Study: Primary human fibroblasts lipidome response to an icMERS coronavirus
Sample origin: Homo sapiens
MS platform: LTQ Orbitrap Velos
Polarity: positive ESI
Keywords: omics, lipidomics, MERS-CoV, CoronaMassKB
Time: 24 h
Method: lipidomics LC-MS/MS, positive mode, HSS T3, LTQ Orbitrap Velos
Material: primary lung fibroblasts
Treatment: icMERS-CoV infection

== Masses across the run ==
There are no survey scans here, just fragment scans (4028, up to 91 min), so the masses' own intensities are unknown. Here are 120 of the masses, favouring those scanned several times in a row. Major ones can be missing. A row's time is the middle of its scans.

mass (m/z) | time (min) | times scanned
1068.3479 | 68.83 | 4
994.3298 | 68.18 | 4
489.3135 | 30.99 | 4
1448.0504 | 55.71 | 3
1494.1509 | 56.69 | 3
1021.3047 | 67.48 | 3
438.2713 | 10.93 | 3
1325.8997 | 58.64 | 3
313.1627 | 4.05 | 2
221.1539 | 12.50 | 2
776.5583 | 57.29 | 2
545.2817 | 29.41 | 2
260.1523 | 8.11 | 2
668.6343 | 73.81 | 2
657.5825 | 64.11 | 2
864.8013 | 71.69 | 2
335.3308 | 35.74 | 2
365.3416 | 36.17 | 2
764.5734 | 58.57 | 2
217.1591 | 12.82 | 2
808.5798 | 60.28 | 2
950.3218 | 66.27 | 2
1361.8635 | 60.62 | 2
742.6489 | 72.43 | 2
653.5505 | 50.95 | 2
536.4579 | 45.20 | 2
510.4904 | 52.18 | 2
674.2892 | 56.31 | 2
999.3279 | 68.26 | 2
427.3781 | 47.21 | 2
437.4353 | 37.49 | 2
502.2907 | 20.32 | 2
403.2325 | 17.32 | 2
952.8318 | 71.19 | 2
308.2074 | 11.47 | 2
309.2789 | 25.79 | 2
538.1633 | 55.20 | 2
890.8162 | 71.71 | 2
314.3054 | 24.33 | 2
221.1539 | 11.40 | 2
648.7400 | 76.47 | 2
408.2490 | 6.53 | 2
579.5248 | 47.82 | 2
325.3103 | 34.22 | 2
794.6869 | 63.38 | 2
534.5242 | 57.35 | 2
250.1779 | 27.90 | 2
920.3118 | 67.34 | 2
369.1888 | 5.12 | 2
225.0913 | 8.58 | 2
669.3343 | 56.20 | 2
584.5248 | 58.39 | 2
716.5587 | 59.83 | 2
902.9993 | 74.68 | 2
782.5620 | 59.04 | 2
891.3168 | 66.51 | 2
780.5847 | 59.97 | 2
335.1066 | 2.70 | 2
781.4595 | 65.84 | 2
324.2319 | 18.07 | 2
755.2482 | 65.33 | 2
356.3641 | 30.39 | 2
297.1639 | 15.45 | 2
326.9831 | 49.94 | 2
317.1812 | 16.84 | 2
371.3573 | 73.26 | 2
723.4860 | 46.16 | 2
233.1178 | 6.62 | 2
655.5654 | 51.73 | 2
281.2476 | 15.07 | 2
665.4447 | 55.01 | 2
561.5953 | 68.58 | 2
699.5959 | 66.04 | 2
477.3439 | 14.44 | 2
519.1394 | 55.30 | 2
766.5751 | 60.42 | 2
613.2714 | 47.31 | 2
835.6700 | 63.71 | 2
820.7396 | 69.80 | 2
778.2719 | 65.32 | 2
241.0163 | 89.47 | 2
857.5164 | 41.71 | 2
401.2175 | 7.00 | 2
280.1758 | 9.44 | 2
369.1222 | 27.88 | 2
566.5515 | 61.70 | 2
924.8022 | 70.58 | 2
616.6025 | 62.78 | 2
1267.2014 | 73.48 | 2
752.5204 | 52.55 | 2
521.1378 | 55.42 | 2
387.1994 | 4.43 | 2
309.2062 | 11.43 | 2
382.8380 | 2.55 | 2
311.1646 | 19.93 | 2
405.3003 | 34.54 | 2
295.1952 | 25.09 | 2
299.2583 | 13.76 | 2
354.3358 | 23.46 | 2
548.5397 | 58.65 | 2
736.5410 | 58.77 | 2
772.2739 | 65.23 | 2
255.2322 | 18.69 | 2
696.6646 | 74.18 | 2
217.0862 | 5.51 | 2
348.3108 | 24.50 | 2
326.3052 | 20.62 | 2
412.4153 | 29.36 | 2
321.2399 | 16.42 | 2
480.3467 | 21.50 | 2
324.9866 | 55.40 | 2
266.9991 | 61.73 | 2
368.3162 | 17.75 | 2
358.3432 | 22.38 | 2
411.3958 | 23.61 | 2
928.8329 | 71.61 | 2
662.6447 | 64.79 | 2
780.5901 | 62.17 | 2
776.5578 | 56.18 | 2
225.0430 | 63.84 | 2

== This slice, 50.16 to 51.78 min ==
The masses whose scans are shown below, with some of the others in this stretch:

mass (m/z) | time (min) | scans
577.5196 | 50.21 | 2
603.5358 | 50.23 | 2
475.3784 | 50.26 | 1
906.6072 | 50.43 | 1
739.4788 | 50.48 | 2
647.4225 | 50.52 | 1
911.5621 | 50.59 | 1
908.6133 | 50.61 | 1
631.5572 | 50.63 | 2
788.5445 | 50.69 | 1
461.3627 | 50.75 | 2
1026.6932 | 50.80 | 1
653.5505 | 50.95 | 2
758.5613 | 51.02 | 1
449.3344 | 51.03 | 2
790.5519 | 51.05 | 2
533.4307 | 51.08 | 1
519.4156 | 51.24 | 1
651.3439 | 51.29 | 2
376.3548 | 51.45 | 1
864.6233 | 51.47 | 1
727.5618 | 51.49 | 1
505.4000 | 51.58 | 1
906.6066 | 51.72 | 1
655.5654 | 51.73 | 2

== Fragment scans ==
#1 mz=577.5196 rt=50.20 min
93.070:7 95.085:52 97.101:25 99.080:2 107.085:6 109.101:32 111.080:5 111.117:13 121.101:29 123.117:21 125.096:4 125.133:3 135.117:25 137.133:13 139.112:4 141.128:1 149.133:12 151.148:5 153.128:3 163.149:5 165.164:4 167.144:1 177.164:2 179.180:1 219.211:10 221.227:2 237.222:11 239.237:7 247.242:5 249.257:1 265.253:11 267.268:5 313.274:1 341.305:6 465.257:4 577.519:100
The ion is C37H69O4+. Likely class: Glycerolipids.
Peaks:
- 93.070 C7H9+
- 95.085 C7H11+
- 97.101 C7H13+
- 99.080 C6H11O+
- 107.085 C8H11+
- 109.101 C8H13+
- 111.080 C7H11O+
- 111.117 C8H15+
- 121.101 C9H13+
- 123.117 C9H15+
- 125.096 C8H13O+
- 125.133 C9H17+
- 135.117 C10H15+
- 137.133 C10H17+
- 139.112 C9H15O+
- 149.133 C11H17+
- 151.148 C11H19+
- 153.128 C10H17O+
- 163.149 C12H19+
- 165.164 C12H21+
- 219.211 C16H27+
- 237.222 C16H29O+
- 239.237 C16H31O+
- 247.242 C18H31+
- 265.253 C18H33O+
- 267.268 C18H35O+
- 341.305 C21H41O3+
- 577.519 C37H69O4+ (precursor)

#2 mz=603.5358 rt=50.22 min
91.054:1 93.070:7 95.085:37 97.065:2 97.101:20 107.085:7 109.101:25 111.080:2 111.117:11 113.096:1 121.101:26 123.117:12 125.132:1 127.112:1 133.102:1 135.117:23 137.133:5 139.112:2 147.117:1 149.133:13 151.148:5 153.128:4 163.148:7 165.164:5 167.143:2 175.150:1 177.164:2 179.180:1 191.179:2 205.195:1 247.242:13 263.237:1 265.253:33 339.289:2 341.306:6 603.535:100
C39H71O4+; most likely C39H72O5 as [M+H-H2O]+. No structure assigned. Likely class: Glycerolipids.
Peaks:
- 93.070 C7H9+
- 95.085 C7H11+
- 97.065 C6H9O+
- 97.101 C7H13+
- 107.085 C8H11+
- 109.101 C8H13+
- 111.080 C7H11O+
- 111.117 C8H15+
- 121.101 C9H13+
- 123.117 C9H15+
- 135.117 C10H15+
- 137.133 C10H17+
- 139.112 C9H15O+
- 149.133 C11H17+
- 151.148 C11H19+
- 153.128 C10H17O+
- 163.148 C12H19+
- 165.164 C12H21+
- 167.143 C11H19O+
- 177.164 C13H21+
- 191.179 C14H23+
- 205.195 C15H25+
- 247.242 C18H31+
- 265.253 C18H33O+
- 339.289 C21H39O3+
- 341.306 C21H41O3+
- 603.535 C39H71O4+ (precursor)

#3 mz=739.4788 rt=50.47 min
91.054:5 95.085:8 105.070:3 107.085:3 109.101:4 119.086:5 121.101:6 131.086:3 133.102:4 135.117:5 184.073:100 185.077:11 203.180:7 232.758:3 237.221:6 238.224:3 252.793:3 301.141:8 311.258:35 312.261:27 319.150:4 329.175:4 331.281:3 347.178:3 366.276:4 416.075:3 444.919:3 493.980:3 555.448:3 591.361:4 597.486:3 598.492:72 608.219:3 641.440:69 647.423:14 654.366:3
Fragments with one fitting formula: 135.117 C10H15+, 121.101 C9H13+, 95.085 C7H11+.

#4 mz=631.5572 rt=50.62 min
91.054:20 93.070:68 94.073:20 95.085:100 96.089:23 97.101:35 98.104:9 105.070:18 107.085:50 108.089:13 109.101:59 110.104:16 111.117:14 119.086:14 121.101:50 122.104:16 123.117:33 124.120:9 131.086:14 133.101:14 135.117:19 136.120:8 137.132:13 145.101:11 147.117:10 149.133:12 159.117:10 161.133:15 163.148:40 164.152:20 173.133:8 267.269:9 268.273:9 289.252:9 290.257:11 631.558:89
Ranked ion formulas (unconfirmed): C43H71N2O+, score 0.30. Fragments with one fitting formula: 173.133 C13H17+, 163.148 C12H19+, 161.133 C12H17+, 159.117 C12H15+, 149.133 C11H17+, 147.117 C11H15+, 145.101 C11H13+, 137.132 C10H17+, 135.117 C10H15+, 133.101 C10H13+, 131.086 C10H11+, 123.117 C9H15+, 121.101 C9H13+, 119.086 C9H11+, 111.117 C8H15+, 109.101 C8H13+, 107.085 C8H11+, 105.070 C8H9+, 97.101 C7H13+, 95.085 C7H11+, 93.070 C7H9+, 91.054 C7H7+.

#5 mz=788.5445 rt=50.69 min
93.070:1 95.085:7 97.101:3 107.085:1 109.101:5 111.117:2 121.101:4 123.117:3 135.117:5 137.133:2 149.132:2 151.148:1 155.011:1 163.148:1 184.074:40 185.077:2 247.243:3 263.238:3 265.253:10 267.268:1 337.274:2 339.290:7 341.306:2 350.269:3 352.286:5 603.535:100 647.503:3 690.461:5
Lipid: PS 36:2 (C42H78NO10P, [M+H]+). Sum composition; the individual chains are not resolved.
Peaks:
- 95.085 C7H11+
- 109.101 C8H13+
- 135.117 C10H15+
- 265.253 C18H33O+
- 339.290 C21H39O3+
- 352.286 C21H38NO3+
- 603.535 C39H71O4+ (C3H8NO6P lost)

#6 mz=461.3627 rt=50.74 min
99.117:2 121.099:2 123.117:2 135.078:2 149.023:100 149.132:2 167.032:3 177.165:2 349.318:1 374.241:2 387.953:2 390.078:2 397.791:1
C29H49O4+; most likely C29H48O4 as [M+H]+. No structure assigned. Likely class: Benzene and substituted derivatives.
Ranked candidates for C29H48O4 [M+H]+:
- 1-O-decyl 2-O-undecyl benzene-1,2-dicarboxylate, CCCCCCCCCCCOC(=O)c1ccccc1C(=O)OCCCCCCCCCC, p=0.25
- CCCCCCCCCCCCCCOC(=O)c1ccccc1C(=O)OC(C(C)C)C(C)C, p=0.04
- 2-O-heptan-2-yl 1-O-tetradecyl benzene-1,2-dicarboxylate, CCCCCCCCCCCCCCOC(=O)c1ccccc1C(=O)OC(C)CCCCC, p=0.03
- 1-O-decyl 2-O-(9-methyldecyl) benzene-1,2-dicarboxylate, CCCCCCCCCCOC(=O)c1ccccc1C(=O)OCCCCCCCCC(C)C, p=0.03
- other, p=0.65
Peaks:
- 149.023 C8H5O3+

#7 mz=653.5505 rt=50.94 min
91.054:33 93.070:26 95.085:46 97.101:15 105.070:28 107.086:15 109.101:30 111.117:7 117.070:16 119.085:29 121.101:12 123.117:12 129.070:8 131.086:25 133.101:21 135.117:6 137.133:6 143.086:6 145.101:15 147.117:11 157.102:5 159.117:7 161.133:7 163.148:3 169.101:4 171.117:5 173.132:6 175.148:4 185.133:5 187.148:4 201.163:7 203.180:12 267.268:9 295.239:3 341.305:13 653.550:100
The ion is C43H73O4+. Likely class: Glycerolipids.
Peaks:
- 91.054 C7H7+
- 93.070 C7H9+
- 95.085 C7H11+
- 97.101 C7H13+
- 105.070 C8H9+
- 107.086 C8H11+
- 109.101 C8H13+
- 111.117 C8H15+
- 117.070 C9H9+
- 119.085 C9H11+
- 121.101 C9H13+
- 123.117 C9H15+
- 129.070 C10H9+
- 131.086 C10H11+
- 133.101 C10H13+
- 135.117 C10H15+
- 137.133 C10H17+
- 143.086 C11H11+
- 145.101 C11H13+
- 147.117 C11H15+
- 157.102 C12H13+
- 159.117 C12H15+
- 161.133 C12H17+
- 163.148 C12H19+
- 169.101 C13H13+
- 171.117 C13H15+
- 173.132 C13H17+
- 175.148 C13H19+
- 185.133 C14H17+
- 187.148 C14H19+
- 201.163 C15H21+
- 203.180 C15H23+
- 267.268 C18H35O+
- 341.305 C21H41O3+
- 653.550 C43H73O4+ (precursor)

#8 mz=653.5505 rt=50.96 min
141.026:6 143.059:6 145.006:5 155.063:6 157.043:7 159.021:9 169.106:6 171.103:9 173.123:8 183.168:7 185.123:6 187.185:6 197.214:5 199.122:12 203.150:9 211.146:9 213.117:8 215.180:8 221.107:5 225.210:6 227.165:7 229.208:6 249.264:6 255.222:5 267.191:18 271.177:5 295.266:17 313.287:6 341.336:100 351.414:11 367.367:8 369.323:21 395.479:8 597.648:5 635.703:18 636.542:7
The ion is C43H73O4+. This scan alone may not settle the call. Some main peaks are unassigned, so the spectrum may be mixed.

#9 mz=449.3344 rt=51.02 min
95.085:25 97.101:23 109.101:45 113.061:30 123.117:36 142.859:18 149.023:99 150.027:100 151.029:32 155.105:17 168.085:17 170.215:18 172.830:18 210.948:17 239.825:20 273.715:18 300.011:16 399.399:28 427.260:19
Fragments with one fitting formula: 123.117 C9H15+, 113.061 C6H9O2+, 109.101 C8H13+, 97.101 C7H13+, 95.085 C7H11+.

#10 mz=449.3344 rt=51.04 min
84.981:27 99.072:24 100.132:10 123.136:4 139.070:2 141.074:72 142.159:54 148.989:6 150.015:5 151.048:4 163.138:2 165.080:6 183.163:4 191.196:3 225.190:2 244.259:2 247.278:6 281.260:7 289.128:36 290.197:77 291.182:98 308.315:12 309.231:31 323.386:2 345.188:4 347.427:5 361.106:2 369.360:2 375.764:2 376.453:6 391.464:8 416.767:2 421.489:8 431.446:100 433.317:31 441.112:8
Losses from the precursor: C2H8NO4P to 308.315. Fragments with one fitting formula: 142.159 C9H20N+.

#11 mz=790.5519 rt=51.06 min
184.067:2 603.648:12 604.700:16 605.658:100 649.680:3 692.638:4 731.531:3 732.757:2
Ion formula probably C42H79NO10P+. The selected precursor is its M+2 isotope peak.

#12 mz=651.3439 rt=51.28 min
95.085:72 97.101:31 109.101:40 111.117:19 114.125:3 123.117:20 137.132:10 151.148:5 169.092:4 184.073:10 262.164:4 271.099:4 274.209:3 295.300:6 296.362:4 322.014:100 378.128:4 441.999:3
Ranked ion formulas (unconfirmed): C30H56N2O9PS+, score 0.20. Fragments with one fitting formula: 137.132 C10H17+, 123.117 C9H15+, 111.117 C8H15+, 109.101 C8H13+, 97.101 C7H13+, 95.085 C7H11+.

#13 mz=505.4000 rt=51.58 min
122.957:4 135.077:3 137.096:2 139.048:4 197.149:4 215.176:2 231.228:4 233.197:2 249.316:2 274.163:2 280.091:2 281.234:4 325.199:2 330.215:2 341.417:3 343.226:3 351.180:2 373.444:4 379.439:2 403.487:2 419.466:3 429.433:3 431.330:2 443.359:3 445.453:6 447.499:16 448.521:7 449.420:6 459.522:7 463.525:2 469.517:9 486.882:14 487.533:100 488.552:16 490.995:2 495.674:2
Ion formula probably C30H53N2O4+. This scan alone may not settle the call. Some main peaks are unassigned, so the spectrum may be mixed.

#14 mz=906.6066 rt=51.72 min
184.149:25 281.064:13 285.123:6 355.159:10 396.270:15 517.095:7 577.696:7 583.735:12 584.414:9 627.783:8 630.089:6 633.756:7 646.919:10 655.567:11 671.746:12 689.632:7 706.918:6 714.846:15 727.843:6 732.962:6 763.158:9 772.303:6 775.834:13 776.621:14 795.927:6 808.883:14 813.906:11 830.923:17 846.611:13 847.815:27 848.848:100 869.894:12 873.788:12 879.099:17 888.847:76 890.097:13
Ion formula probably C47H89NO13P+. Some main peaks are unassigned, so the spectrum may be mixed.

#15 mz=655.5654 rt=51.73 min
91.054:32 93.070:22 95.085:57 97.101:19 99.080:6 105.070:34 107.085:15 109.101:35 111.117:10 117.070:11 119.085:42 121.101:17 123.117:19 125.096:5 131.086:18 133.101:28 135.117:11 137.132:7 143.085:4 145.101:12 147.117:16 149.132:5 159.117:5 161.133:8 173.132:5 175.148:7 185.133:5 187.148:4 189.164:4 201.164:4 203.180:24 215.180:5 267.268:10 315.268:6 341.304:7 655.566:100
C43H75O4+; most likely C43H76O5 as [M+H-H2O]+. No structure assigned. Likely class: Glycerolipids.
Peaks:
- 91.054 C7H7+
- 93.070 C7H9+
- 95.085 C7H11+
- 97.101 C7H13+
- 99.080 C6H11O+
- 105.070 C8H9+
- 107.085 C8H11+
- 109.101 C8H13+
- 111.117 C8H15+
- 117.070 C9H9+
- 119.085 C9H11+
- 121.101 C9H13+
- 123.117 C9H15+
- 125.096 C8H13O+
- 131.086 C10H11+
- 133.101 C10H13+
- 135.117 C10H15+
- 137.132 C10H17+
- 143.085 C11H11+
- 145.101 C11H13+
- 147.117 C11H15+
- 149.132 C11H17+
- 159.117 C12H15+
- 161.133 C12H17+
- 173.132 C13H17+
- 175.148 C13H19+
- 185.133 C14H17+
- 187.148 C14H19+
- 189.164 C14H21+
- 201.164 C15H21+
- 203.180 C15H23+
- 215.180 C16H23+
- 267.268 C18H35O+
- 315.268 C22H35O+
- 341.304 C21H41O3+
- 655.566 C43H75O4+ (precursor)

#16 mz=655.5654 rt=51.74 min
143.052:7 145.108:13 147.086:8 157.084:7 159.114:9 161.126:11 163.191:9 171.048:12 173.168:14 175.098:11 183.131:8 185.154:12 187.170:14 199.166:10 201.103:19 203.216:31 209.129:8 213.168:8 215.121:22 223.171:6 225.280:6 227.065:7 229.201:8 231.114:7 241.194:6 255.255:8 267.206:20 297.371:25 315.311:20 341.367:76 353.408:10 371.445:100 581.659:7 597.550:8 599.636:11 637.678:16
The ion is C43H75O4+. This scan alone may not settle the call. Some main peaks are unassigned, so the spectrum may be mixed.

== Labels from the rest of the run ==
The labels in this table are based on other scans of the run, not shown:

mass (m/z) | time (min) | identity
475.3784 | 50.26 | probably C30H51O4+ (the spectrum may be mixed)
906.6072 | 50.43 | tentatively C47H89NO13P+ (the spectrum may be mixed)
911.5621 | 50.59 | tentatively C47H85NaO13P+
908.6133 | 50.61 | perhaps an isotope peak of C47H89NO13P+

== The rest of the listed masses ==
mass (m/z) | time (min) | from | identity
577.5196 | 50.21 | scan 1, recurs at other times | C37H69O4+ (perhaps background, or a peak's tail)
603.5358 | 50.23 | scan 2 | probably C39H72O5 [M+H-H2O]+
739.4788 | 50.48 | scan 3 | unknown
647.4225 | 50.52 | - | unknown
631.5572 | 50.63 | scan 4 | unknown
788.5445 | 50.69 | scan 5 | PS 36:2, C42H78NO10P [M+H]+
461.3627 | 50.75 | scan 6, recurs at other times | probably C29H48O4 [M+H]+ (perhaps background, or a peak's tail)
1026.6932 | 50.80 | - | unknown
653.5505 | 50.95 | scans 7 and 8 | C43H73O4+
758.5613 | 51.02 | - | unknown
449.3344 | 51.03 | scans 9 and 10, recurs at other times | unknown (perhaps background, or a peak's tail)
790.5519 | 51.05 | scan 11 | perhaps an isotope peak of C42H79NO10P+
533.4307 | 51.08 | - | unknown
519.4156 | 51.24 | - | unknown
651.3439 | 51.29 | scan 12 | unknown
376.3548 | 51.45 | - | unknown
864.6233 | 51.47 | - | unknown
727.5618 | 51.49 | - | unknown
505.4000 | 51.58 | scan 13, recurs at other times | tentatively C30H53N2O4+ (the spectrum may be mixed) (perhaps background, or a peak's tail)
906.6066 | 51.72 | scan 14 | tentatively C47H89NO13P+ (the spectrum may be mixed)
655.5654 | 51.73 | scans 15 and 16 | probably C43H76O5 [M+H-H2O]+